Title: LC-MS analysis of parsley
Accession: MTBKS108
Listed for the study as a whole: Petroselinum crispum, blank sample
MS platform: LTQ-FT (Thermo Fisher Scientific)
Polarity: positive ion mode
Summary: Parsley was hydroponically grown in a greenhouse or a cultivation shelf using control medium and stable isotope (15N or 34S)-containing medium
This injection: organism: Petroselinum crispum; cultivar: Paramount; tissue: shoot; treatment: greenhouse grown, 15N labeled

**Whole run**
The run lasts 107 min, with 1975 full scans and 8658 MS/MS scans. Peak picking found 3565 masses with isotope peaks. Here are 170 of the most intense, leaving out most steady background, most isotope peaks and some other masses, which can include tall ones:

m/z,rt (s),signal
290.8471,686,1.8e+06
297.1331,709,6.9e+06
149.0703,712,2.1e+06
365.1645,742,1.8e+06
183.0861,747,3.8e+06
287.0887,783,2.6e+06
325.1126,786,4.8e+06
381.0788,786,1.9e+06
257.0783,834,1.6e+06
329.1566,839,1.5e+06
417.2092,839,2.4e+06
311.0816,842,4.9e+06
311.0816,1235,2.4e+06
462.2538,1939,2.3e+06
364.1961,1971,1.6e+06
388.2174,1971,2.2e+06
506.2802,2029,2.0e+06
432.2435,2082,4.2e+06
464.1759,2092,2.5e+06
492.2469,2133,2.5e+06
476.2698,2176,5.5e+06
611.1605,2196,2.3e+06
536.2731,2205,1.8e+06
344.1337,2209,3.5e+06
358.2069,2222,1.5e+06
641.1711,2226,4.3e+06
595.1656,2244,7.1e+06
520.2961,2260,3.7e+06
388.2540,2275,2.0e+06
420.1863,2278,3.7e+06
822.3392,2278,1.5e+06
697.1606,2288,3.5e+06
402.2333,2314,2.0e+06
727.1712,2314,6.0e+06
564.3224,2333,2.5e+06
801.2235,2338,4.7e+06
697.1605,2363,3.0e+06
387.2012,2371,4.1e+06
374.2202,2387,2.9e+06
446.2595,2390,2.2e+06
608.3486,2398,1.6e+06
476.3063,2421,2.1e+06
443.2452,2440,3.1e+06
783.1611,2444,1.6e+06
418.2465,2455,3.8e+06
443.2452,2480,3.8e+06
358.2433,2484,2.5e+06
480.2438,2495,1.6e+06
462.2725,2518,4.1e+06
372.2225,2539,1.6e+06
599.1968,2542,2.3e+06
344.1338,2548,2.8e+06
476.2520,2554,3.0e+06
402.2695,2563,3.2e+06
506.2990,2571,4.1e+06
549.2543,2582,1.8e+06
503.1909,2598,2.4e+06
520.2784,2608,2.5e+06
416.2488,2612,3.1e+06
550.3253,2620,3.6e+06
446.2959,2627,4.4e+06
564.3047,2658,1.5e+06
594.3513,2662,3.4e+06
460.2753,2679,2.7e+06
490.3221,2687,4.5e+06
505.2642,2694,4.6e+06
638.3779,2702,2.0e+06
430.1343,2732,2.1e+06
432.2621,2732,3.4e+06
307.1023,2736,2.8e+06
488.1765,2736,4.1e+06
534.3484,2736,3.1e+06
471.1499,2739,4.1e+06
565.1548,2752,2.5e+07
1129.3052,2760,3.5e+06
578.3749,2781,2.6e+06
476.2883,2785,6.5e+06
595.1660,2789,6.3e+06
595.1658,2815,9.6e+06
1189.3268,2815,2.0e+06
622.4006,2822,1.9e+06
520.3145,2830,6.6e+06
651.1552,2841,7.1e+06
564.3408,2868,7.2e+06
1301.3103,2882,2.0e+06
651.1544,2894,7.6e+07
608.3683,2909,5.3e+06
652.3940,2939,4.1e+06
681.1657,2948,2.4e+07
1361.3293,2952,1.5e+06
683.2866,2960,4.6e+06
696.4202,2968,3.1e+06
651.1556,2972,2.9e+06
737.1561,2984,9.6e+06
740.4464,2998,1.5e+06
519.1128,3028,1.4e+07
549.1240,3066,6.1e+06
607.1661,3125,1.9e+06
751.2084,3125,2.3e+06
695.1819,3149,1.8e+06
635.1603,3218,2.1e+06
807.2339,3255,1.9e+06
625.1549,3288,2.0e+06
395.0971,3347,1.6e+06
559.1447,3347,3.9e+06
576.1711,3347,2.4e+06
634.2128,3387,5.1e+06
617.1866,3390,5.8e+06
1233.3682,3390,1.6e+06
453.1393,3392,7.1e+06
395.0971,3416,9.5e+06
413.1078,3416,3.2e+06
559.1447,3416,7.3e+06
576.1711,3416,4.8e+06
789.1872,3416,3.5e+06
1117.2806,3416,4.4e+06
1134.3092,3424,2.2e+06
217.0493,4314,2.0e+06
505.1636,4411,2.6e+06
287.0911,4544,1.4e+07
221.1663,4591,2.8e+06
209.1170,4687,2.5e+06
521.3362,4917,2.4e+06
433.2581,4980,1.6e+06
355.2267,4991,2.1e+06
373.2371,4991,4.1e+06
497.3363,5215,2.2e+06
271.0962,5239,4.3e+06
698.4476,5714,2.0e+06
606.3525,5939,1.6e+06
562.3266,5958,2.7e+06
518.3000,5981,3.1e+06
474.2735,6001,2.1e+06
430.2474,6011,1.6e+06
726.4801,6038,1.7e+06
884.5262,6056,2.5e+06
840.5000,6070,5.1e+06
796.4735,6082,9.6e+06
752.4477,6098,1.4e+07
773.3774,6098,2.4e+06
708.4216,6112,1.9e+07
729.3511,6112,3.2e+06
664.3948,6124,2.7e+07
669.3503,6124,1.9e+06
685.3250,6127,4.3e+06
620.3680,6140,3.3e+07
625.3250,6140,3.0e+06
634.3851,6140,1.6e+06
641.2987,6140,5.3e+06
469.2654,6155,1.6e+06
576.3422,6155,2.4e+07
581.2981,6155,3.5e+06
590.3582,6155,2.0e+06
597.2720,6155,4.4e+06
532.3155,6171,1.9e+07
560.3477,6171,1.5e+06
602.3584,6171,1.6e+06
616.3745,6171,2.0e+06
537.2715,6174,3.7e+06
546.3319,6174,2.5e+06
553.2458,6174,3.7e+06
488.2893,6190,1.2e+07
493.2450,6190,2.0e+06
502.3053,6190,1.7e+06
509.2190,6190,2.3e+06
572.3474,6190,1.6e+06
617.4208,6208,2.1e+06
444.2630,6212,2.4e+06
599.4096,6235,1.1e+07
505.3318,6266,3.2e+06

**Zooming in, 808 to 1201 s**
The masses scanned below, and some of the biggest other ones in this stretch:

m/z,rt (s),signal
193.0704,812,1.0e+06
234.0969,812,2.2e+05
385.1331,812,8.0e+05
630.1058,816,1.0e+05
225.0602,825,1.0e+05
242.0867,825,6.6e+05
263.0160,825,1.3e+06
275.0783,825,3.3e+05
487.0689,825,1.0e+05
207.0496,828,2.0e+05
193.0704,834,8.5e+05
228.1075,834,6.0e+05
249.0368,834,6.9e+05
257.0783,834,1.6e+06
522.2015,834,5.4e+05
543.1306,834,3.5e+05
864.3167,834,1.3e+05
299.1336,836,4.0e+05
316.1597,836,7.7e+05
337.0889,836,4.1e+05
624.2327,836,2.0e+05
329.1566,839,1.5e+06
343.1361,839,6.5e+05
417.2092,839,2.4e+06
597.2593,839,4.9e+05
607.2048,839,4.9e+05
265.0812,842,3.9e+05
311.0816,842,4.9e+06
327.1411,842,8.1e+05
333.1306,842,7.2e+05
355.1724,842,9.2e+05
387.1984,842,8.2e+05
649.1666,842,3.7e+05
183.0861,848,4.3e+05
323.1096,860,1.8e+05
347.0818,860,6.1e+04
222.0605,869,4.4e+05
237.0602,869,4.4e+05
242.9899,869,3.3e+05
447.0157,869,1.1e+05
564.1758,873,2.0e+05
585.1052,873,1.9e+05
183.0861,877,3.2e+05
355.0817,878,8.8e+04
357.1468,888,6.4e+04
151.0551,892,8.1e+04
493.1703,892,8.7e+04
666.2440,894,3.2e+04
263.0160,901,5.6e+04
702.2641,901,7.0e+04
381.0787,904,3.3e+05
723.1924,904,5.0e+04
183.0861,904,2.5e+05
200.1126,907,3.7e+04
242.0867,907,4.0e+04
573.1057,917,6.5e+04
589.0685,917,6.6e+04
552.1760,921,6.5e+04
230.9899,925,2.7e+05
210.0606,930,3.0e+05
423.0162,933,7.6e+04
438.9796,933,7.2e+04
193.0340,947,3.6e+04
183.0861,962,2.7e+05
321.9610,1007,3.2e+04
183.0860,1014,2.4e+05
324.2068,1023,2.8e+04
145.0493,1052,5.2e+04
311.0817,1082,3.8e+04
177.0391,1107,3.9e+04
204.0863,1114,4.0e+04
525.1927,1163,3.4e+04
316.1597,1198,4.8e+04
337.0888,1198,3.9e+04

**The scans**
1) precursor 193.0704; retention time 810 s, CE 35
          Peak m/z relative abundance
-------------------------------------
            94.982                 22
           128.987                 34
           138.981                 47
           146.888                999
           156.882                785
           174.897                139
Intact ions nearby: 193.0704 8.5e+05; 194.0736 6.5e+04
Best ion formula, uncertain: C7H13O6+. Some main peaks are unassigned, so the spectrum may be mixed.

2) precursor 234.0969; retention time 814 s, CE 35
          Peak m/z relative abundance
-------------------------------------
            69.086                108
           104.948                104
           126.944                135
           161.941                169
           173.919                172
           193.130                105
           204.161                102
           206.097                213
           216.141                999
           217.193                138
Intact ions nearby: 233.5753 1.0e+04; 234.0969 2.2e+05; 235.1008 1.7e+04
Best ion formula, uncertain: C9H16NO6+. This ion alone may not settle the call. Some main peaks are unassigned, so the spectrum may be mixed.

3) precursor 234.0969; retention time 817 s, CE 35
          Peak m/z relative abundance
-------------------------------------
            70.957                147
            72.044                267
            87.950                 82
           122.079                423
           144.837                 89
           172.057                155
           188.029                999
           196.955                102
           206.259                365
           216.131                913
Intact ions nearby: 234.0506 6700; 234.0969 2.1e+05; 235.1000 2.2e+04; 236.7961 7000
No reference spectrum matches. No confident formula. Precursor loses C6H10O5 to 72.044.

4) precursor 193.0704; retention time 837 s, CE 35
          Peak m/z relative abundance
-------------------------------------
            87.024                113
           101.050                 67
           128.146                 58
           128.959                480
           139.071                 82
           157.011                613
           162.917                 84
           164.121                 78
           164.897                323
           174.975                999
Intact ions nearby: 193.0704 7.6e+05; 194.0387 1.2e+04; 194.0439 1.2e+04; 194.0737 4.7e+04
Best ion formula, uncertain: C7H13O6+. Some main peaks are unassigned, so the spectrum may be mixed.

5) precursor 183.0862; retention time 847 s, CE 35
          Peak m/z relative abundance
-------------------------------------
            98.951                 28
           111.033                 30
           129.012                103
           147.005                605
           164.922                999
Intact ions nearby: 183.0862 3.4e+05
Best ion formula, uncertain: C6H15O6+. Some main peaks are unassigned, so the spectrum may be mixed.

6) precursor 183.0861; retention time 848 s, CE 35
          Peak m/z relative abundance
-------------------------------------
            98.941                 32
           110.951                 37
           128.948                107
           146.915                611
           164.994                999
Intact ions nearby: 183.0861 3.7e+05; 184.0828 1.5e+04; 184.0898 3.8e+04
Best ion formula, uncertain: C6H15O6+. Some main peaks are unassigned, so the spectrum may be mixed.

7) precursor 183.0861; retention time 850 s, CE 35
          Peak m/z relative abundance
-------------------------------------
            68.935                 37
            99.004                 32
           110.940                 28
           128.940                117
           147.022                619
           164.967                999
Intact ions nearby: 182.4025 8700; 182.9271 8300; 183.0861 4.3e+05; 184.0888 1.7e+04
Best ion formula, uncertain: C6H15O6+. Some main peaks are unassigned, so the spectrum may be mixed.

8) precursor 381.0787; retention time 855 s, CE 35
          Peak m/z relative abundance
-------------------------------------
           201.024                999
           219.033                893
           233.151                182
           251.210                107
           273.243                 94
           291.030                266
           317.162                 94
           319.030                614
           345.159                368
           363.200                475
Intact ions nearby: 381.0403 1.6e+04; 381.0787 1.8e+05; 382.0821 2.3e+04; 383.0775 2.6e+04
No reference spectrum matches. Ranked ion formulas (unconfirmed): C13H21N2O7S2+, score 0.23.

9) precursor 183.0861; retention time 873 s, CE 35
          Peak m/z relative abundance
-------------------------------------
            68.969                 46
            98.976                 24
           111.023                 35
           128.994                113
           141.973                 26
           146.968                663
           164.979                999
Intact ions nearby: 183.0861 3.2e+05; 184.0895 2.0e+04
Best ion formula, uncertain: C6H15O6+. Some main peaks are unassigned, so the spectrum may be mixed.

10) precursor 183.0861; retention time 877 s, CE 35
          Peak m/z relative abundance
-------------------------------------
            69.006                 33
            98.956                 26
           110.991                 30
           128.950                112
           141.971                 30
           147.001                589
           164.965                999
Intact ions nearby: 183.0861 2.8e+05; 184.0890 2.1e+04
Best ion formula, uncertain: C6H15O6+. Some main peaks are unassigned, so the spectrum may be mixed.

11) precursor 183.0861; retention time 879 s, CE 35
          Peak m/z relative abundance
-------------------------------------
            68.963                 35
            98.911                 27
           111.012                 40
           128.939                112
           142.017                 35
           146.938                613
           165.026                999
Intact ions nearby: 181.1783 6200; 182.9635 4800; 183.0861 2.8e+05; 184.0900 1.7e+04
Best ion formula, uncertain: C6H15O6+. Some main peaks are unassigned, so the spectrum may be mixed.

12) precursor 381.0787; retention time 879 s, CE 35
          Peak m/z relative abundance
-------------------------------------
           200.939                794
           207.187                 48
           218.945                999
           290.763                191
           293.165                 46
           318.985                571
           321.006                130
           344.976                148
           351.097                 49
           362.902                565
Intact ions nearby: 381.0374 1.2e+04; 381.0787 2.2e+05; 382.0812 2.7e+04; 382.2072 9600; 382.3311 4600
Likely inorganic or metal-containing ion. Estimated probability 0.65.

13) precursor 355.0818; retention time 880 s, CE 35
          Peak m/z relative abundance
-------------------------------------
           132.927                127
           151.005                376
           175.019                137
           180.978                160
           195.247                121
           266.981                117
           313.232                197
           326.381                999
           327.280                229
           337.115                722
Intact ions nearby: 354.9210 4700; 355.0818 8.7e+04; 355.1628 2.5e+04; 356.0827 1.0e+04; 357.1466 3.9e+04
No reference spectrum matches. No confident formula. Precursor loses C6H12O6 to 175.019.

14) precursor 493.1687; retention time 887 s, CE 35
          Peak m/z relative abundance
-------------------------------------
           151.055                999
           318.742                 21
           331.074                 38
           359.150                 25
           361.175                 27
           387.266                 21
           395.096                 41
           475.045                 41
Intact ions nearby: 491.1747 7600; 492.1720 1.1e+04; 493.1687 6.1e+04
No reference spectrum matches. Ranked ion formulas (unconfirmed): C23H26N4NaO7+, score 0.11.

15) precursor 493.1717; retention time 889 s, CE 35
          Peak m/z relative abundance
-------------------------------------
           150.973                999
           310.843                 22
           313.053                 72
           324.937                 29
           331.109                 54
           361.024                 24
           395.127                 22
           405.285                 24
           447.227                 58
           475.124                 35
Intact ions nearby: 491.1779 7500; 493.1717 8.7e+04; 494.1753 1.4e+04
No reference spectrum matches. No confident formula.

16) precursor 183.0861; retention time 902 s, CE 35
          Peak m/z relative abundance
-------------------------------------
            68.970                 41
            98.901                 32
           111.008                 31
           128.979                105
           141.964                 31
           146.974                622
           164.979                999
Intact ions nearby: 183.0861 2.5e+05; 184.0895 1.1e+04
Best ion formula, uncertain: C6H15O6+. Some main peaks are unassigned, so the spectrum may be mixed.

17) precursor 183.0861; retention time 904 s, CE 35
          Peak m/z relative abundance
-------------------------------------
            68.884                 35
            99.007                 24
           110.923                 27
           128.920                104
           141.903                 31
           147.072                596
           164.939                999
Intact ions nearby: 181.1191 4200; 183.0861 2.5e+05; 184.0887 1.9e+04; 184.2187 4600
Best ion formula, uncertain: C6H15O6+. Some main peaks are unassigned, so the spectrum may be mixed.

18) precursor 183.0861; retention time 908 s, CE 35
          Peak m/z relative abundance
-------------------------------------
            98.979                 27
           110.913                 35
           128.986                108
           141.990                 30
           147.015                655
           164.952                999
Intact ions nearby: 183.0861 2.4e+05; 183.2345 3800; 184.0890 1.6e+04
Best ion formula, uncertain: C6H15O6+. This scan alone may not settle the call. Some main peaks are unassigned, so the spectrum may be mixed.

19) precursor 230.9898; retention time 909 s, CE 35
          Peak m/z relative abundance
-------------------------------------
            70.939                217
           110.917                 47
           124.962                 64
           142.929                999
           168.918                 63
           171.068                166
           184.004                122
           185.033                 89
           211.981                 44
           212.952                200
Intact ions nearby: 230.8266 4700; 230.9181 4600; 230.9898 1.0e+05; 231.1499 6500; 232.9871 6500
Likely inorganic or metal-containing ion. Estimated probability 0.65.

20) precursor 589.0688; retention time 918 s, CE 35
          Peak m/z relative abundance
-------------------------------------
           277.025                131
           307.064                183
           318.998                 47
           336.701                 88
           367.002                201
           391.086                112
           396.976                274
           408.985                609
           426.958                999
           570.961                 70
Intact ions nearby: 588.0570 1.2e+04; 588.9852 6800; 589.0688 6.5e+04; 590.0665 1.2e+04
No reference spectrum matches. No confident formula.

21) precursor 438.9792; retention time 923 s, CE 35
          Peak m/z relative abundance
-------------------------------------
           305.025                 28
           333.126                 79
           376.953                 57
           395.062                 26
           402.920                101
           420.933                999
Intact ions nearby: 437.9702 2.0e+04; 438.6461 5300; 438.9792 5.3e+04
Likely inorganic or metal-containing ion. Estimated probability 0.80.

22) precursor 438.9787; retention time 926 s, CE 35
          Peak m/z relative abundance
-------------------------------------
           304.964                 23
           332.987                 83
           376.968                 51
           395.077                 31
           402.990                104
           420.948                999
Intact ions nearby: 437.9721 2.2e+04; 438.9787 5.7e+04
Likely inorganic or metal-containing ion. This scan alone may not settle the call. Estimated probability 0.78.

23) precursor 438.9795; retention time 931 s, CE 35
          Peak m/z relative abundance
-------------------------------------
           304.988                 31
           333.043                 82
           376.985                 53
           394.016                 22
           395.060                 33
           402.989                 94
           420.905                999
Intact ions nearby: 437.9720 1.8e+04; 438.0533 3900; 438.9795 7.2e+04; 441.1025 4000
Likely inorganic or metal-containing ion. Estimated probability 0.80.

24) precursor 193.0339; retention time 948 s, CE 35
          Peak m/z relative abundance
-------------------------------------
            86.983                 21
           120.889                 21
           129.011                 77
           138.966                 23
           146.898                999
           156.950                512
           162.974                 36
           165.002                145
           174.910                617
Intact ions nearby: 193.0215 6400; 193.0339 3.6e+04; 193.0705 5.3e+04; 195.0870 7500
Likely inorganic or metal-containing ion. Estimated probability 0.65. The spectrum may be mixed.

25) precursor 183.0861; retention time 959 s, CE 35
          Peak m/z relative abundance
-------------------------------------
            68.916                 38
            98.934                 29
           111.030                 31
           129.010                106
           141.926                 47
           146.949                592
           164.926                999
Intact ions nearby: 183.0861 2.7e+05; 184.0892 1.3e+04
Likely inorganic or metal-containing ion. This scan alone may not settle the call. Estimated probability 0.78.

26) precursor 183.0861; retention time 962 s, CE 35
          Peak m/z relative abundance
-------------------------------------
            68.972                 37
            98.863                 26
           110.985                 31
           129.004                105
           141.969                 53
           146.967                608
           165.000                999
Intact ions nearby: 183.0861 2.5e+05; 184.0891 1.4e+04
Likely inorganic or metal-containing ion. This scan alone may not settle the call. Estimated probability 0.78.

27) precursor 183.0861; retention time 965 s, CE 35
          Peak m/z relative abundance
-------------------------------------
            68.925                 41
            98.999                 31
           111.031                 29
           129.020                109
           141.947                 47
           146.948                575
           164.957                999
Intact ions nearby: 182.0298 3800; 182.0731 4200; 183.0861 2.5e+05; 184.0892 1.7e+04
Best ion formula, uncertain: C6H15O6+. Some main peaks are unassigned, so the spectrum may be mixed.

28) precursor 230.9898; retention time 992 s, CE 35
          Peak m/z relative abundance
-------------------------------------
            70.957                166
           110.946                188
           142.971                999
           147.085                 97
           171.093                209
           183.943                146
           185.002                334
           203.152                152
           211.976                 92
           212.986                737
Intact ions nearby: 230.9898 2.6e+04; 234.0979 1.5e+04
Likely inorganic or metal-containing ion. Estimated probability 0.65.

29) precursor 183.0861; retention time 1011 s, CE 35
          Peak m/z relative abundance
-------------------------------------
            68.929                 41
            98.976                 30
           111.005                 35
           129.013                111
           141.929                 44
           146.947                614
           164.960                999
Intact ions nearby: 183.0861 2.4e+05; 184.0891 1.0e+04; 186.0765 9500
Best ion formula, uncertain: C6H15O6+. Some main peaks are unassigned, so the spectrum may be mixed.

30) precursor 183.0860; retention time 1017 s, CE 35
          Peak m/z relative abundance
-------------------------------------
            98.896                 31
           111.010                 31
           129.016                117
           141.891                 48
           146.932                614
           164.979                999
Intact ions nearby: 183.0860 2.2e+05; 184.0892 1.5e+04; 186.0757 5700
Best ion formula, uncertain: C6H15O6+. Some main peaks are unassigned, so the spectrum may be mixed.

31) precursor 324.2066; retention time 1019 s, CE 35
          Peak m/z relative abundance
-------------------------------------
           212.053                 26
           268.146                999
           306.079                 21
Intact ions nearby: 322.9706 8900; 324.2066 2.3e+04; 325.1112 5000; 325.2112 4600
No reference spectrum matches. Ranked ion formulas (unconfirmed): C20H26N3O+, score 0.89. The first would be C20H25N3O as [M+H]+.

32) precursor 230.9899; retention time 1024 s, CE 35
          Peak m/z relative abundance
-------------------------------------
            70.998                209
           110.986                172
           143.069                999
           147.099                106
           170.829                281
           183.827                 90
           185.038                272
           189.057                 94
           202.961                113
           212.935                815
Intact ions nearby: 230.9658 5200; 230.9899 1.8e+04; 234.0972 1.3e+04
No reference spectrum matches. No confident formula.

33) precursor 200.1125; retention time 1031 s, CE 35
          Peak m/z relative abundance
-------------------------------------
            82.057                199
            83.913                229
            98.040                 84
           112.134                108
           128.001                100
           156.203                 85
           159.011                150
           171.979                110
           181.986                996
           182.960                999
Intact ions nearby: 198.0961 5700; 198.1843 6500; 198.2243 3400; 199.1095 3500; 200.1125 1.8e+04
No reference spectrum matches. No confident formula.

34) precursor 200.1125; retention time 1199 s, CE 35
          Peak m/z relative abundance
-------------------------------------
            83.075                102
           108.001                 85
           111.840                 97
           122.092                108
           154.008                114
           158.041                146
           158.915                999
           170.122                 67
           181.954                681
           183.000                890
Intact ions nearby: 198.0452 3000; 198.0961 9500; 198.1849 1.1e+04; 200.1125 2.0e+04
Best ion formula, uncertain: C6H18NO6+. This ion alone may not settle the call. Some main peaks are unassigned, so the spectrum may be mixed.

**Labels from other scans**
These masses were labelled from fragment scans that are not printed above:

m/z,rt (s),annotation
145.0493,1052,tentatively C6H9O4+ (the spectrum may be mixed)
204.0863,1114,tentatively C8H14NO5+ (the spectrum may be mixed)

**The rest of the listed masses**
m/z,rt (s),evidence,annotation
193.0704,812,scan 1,tentatively C7H13O6+ (the spectrum may be mixed)
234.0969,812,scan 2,tentatively C9H16NO6+ (the spectrum may be mixed)
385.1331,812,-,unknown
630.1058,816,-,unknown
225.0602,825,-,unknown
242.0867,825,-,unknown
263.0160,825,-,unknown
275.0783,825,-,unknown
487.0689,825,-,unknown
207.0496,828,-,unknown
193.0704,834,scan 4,tentatively C7H13O6+ (the spectrum may be mixed)
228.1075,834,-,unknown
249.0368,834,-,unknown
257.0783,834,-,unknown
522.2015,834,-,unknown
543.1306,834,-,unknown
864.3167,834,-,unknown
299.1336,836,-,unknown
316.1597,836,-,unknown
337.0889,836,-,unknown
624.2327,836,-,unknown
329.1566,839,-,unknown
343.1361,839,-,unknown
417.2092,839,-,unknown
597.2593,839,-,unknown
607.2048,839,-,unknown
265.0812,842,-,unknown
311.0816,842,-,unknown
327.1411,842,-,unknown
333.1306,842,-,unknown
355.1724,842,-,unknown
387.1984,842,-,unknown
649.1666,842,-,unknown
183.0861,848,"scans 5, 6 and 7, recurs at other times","tentatively C6H15O6+ (the spectrum may be mixed) (perhaps background, or a peak's tail)"
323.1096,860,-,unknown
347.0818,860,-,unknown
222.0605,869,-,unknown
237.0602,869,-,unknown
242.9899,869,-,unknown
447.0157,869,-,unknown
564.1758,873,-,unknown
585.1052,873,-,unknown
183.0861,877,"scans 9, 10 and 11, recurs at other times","tentatively C6H15O6+ (the spectrum may be mixed) (perhaps background, or a peak's tail)"
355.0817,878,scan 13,unknown
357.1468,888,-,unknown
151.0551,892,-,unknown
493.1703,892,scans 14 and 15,unknown
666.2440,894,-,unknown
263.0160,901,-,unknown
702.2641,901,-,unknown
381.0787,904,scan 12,probably an inorganic or metal-containing ion
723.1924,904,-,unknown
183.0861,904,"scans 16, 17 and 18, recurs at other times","tentatively C6H15O6+ (the spectrum may be mixed) (perhaps background, or a peak's tail)"
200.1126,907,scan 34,tentatively C6H18NO6+ (the spectrum may be mixed)
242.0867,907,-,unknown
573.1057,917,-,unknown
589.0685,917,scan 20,unknown
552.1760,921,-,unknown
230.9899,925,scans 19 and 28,probably an inorganic or metal-containing ion
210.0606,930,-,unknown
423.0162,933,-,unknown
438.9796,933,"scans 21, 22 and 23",probably an inorganic or metal-containing ion
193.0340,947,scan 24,probably an inorganic or metal-containing ion
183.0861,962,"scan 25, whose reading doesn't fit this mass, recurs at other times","unknown (perhaps background, or a peak's tail)"
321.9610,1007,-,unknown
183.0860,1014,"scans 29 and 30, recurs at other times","tentatively C6H15O6+ (the spectrum may be mixed) (perhaps background, or a peak's tail)"
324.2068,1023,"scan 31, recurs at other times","unknown (perhaps background, or a peak's tail)"
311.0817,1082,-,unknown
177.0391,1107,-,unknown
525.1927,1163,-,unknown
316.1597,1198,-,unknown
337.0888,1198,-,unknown